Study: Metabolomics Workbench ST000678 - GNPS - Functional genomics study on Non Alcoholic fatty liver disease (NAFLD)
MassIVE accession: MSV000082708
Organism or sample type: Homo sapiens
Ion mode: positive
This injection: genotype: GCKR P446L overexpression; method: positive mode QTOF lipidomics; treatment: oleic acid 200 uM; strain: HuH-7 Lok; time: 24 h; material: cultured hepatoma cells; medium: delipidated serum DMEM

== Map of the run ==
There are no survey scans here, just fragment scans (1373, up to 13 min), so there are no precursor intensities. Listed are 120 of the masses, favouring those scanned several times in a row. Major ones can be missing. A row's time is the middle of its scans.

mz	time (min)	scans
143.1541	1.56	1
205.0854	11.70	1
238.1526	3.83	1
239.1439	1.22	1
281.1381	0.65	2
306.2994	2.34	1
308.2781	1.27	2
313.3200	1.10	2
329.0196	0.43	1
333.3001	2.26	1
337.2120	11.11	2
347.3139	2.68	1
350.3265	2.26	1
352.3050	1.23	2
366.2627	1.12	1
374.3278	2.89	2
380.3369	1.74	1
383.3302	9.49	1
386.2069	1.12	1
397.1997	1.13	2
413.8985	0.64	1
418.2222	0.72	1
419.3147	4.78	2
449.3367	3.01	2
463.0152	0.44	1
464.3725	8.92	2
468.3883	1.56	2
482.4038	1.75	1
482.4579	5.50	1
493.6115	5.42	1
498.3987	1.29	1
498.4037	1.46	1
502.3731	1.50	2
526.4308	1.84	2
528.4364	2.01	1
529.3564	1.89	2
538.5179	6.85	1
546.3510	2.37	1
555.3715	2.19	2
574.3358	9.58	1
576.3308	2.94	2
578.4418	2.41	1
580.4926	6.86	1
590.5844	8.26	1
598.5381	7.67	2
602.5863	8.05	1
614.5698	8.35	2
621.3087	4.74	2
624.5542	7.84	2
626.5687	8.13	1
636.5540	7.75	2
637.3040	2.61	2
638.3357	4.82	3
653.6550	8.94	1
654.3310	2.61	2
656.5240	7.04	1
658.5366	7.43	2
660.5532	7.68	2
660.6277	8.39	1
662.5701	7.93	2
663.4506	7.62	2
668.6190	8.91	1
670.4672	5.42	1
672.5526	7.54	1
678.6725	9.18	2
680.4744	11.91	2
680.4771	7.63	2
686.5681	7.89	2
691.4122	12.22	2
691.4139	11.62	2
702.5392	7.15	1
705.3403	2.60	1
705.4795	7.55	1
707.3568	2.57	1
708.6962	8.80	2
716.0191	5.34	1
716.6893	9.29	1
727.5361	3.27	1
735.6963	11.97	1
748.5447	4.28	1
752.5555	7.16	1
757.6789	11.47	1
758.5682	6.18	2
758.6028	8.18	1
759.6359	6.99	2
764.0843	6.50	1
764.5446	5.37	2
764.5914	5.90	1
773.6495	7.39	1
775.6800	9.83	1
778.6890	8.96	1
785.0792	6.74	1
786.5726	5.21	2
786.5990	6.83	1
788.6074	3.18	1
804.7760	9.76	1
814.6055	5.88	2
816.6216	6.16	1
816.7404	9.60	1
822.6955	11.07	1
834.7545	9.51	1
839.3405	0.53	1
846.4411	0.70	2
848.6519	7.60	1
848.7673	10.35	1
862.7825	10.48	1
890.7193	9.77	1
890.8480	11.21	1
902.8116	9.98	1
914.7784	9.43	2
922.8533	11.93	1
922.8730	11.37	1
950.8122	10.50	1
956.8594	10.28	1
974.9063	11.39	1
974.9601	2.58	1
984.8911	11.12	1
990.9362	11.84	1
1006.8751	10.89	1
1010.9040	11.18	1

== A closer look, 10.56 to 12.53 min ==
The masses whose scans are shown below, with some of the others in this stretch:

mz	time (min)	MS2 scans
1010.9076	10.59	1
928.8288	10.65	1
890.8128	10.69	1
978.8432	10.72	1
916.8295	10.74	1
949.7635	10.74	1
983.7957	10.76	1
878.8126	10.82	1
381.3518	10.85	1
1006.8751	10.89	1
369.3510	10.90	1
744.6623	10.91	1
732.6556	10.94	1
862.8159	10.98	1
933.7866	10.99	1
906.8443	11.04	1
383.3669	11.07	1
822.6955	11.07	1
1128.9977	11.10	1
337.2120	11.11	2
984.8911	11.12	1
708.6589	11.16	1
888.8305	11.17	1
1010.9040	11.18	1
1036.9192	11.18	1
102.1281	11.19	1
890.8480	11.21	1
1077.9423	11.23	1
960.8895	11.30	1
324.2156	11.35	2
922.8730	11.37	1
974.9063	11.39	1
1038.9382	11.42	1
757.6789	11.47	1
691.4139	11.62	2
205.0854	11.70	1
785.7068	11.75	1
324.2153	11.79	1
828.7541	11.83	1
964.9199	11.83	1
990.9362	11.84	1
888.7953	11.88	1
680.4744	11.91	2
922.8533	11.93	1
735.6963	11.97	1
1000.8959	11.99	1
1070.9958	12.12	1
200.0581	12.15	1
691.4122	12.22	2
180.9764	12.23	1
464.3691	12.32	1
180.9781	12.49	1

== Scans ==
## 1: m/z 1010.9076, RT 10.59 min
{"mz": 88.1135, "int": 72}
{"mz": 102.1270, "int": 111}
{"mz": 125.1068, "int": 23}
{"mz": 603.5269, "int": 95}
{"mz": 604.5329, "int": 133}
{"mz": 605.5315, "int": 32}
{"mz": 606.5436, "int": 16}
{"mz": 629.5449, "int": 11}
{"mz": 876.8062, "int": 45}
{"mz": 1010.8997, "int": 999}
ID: By mass alone: 125.1068 C7H13N2+, 102.1270 C6H16N+. No confident formula. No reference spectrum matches.

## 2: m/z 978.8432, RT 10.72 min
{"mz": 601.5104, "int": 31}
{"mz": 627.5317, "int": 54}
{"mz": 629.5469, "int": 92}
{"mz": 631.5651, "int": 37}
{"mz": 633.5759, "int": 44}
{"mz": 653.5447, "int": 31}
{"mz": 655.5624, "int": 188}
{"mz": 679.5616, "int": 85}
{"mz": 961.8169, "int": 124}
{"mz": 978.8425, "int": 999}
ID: Level 3: TG 60:7 | C63H108O6 | [M+NH4]+. Only the total of carbons and double bonds is known.
Assigned peaks:
- 978.8425 = precursor
- 961.8169 = C63H109O6+ (NH3 lost)
- 679.5616 = C45H75O4+
- 655.5624 = C43H75O4+
- 631.5651 = C41H75O4+
- 629.5469 = C41H73O4+
- 627.5317 = C41H71O4+

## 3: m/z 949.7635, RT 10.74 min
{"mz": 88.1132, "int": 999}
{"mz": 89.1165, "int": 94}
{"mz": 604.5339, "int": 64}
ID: Best ion formula, uncertain: C59H106KO6+. This ion alone may not settle the call.

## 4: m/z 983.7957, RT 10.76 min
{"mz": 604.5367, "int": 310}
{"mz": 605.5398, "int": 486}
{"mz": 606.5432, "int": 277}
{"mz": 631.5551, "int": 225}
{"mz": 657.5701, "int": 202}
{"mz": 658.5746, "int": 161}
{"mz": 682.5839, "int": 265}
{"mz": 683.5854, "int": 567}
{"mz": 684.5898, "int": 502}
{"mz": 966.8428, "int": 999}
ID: Appears at about the same time as scan 2, and the two masses fit one molecule, C63H108O6, as [M+NH4]+ there and [M+Na]+ here. So this ion is probably C63H108NaO6+.

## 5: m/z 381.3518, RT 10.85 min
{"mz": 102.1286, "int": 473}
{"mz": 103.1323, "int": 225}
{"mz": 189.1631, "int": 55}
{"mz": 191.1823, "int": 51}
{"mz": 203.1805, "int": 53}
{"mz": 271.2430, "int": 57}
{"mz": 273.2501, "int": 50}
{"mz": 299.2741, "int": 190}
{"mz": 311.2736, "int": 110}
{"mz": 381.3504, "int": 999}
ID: By mass alone: 102.1286 C6H16N+. No confident formula. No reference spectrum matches.

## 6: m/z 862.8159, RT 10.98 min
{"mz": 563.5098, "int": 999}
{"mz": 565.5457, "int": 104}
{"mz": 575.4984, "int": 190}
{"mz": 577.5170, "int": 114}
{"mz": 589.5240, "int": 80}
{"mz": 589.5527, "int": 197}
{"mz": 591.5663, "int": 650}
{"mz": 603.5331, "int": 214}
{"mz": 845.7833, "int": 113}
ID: Best ion formula, uncertain: C55H108NO5+.

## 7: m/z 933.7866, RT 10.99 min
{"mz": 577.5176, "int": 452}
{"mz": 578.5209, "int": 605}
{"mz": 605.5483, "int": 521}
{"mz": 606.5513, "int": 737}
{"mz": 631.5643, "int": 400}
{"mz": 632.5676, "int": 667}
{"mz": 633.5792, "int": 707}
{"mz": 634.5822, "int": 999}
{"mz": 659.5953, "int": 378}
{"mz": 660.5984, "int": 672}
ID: Best ion formula, uncertain: C61H105O6+.

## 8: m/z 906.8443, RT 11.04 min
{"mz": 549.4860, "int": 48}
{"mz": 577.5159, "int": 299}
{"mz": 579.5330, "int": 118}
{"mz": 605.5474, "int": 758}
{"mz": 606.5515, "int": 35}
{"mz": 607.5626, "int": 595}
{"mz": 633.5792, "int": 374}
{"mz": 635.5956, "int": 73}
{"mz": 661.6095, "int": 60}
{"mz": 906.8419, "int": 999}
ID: Lipid: TG 54:1 (C57H108O6, [M+NH4]+). Sum composition; the individual chains are not resolved.
Assigned peaks:
- 906.8419 = precursor
- 661.6095 = C43H81O4+
- 635.5956 = C41H79O4+
- 633.5792 = C41H77O4+
- 607.5626 = C39H75O4+
- 605.5474 = C39H73O4+
- 579.5330 = C37H71O4+
- 577.5159 = C37H69O4+
- 549.4860 = C35H65O4+

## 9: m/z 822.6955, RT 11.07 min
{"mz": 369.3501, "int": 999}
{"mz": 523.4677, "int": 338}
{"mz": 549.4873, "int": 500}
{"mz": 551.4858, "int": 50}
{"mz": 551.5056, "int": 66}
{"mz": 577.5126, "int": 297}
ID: Best ion formula, uncertain: C53H92NO5+. Confidence 0.52.
Assigned peaks:
- 549.4873 = C35H65O4+
- 369.3501 = C27H45+

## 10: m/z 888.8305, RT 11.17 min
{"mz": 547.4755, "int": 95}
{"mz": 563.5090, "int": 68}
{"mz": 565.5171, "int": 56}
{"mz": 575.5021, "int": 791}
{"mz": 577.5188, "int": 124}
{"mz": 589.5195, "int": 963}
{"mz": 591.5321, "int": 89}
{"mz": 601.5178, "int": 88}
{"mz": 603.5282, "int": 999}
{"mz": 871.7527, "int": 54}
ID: Ion formula C57H110NO5+; adduct and structure open. Confidence 0.92.
Assigned peaks:
- 591.5321 = C38H71O4+
- 589.5195 = C38H69O4+
- 577.5188 = C37H69O4+
- 575.5021 = C37H67O4+
- 565.5171 = C36H69O4+

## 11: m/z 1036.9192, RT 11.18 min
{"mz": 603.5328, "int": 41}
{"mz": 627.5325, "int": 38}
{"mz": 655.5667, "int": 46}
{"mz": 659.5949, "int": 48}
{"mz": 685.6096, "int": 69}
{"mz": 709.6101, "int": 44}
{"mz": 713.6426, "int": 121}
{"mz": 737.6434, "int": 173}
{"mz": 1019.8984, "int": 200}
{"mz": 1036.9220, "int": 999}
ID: Best ion formula, uncertain: C67H122NO6+.
Assigned peaks:
- 1036.9220 = precursor
- 1019.8984 = C67H119O6+ (NH3 lost)
- 737.6434 = C49H85O4+
- 713.6426 = C47H85O4+
- 709.6101 = C47H81O4+
- 685.6096 = C45H81O4+
- 659.5949 = C43H79O4+
- 655.5667 = C43H75O4+
- 627.5325 = C41H71O4+
- 603.5328 = C39H71O4+

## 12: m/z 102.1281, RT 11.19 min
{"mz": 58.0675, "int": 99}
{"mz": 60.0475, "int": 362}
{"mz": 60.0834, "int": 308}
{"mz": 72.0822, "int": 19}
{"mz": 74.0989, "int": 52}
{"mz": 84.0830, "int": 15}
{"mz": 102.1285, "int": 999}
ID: Best ion formula, uncertain: C6H16N+.

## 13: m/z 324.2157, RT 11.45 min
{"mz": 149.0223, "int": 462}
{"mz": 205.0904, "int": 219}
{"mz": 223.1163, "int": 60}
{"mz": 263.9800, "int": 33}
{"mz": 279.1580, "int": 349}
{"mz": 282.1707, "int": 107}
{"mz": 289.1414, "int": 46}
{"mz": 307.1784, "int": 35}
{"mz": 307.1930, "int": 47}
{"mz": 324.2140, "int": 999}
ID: Neutral losses: C3H6 to 282.1707, C2H7N to 279.1580. No confident formula. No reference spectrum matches.

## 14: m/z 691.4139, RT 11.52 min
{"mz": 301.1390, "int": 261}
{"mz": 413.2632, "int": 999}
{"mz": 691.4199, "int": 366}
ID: Best ion formula, uncertain: C40H60NaO8+. A better scan would help confirm this.

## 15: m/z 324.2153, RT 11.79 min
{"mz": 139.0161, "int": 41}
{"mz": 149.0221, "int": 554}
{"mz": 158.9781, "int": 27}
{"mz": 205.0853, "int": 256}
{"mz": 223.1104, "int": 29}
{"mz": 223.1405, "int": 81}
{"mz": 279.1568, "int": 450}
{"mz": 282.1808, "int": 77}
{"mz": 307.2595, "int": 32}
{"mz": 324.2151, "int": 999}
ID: Ion formula C18H30NO4+; adduct and structure open. A better scan would help confirm this.

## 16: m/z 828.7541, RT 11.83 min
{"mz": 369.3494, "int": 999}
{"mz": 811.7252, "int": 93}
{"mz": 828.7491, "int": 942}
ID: No confident formula. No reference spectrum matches.

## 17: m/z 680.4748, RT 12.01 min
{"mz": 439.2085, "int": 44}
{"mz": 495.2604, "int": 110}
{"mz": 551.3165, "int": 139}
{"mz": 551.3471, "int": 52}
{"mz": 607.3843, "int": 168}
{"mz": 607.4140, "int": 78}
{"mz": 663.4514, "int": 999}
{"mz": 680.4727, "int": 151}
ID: Neutral losses: NH3 to 663.4514. Formula candidates: C35H70NO9S+, score 0.23. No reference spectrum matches.

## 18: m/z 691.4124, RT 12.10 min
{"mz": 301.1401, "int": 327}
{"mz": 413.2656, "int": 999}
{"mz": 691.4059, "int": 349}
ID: Best ion formula, uncertain: C40H60NaO8+. A better scan would help confirm this. Confidence 0.79.
Assigned peaks:
- 413.2656 = C24H38NaO4+
- 301.1401 = C16H22NaO4+

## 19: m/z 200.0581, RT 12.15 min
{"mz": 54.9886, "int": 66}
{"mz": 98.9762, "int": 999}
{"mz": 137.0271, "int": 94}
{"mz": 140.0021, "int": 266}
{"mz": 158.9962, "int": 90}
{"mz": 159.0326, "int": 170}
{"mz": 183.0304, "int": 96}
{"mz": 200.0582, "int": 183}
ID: Reads as calcium adduct ion (CaC7H14NO3+). Confidence 0.58.

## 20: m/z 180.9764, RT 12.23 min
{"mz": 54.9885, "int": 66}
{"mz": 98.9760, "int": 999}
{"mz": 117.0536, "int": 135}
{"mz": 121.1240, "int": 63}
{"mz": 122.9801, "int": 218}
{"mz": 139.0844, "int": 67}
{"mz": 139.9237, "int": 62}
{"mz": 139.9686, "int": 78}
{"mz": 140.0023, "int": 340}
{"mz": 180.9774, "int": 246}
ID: Likely inorganic or metal-containing ion. Confidence 0.80.

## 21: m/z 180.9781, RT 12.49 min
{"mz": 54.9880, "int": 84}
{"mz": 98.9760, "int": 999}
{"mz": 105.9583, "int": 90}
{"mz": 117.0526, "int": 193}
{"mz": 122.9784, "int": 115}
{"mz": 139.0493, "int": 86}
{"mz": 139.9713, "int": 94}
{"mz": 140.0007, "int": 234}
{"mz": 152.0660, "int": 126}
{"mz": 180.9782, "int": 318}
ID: Likely inorganic or metal-containing ion. Confidence 0.80.

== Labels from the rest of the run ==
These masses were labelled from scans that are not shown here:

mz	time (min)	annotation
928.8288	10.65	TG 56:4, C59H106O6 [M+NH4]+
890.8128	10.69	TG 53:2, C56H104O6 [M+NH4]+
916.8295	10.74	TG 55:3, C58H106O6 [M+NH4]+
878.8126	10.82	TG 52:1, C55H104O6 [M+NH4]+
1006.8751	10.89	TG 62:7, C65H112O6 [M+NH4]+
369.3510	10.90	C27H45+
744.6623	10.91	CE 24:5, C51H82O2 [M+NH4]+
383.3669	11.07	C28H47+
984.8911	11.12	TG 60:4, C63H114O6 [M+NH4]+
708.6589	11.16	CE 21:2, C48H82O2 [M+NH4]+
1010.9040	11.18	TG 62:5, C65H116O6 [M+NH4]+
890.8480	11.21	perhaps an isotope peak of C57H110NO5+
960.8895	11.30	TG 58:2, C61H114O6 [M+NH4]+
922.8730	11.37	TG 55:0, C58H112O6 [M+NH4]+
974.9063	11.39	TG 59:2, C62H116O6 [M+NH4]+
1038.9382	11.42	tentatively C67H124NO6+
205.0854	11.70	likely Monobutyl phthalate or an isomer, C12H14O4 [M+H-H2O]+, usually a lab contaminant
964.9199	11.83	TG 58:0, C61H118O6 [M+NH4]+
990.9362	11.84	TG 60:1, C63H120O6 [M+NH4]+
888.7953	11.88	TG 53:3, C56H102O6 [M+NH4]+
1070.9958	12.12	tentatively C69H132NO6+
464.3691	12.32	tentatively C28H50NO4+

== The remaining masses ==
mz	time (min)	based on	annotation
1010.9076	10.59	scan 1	unassigned
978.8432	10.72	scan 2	TG 60:7, C63H108O6 [M+NH4]+
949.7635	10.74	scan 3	tentatively C59H106KO6+
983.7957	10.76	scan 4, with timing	probably [M+Na]+ of the molecule that gives 978.8432 (TG 60:7)
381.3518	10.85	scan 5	unassigned
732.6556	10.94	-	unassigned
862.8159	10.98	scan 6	tentatively C55H108NO5+
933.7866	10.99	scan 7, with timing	tentatively C61H105O6+, though it may just be [M+2Na-H]+ of the molecule that gives 906.8443 (TG 54:1)
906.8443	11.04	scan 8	TG 54:1, C57H108O6 [M+NH4]+
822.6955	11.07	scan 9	tentatively C53H92NO5+
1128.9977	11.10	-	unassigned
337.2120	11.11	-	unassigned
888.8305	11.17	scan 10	C57H110NO5+
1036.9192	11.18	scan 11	tentatively C67H122NO6+
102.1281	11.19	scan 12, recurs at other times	tentatively C6H16N+ (perhaps background, or a peak's tail)
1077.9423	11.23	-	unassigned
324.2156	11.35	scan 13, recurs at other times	unassigned (perhaps background, or a peak's tail)
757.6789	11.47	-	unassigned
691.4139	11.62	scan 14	tentatively C40H60NaO8+
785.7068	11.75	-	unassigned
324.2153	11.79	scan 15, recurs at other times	probably C18H30NO4+ (perhaps background, or a peak's tail)
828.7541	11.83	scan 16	unassigned
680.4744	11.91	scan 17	unassigned
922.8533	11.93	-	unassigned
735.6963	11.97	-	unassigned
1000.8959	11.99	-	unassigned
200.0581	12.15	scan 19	probably a calcium adduct ion
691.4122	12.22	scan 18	tentatively C40H60NaO8+
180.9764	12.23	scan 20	probably an inorganic or metal-containing ion
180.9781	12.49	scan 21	probably an inorganic or metal-containing ion

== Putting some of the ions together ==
- At 10.72 min, 2 masses probably come from one molecule, TG 60:7 (C63H108O6): 978.8432 [M+NH4]+ and 983.7957 [M+Na]+.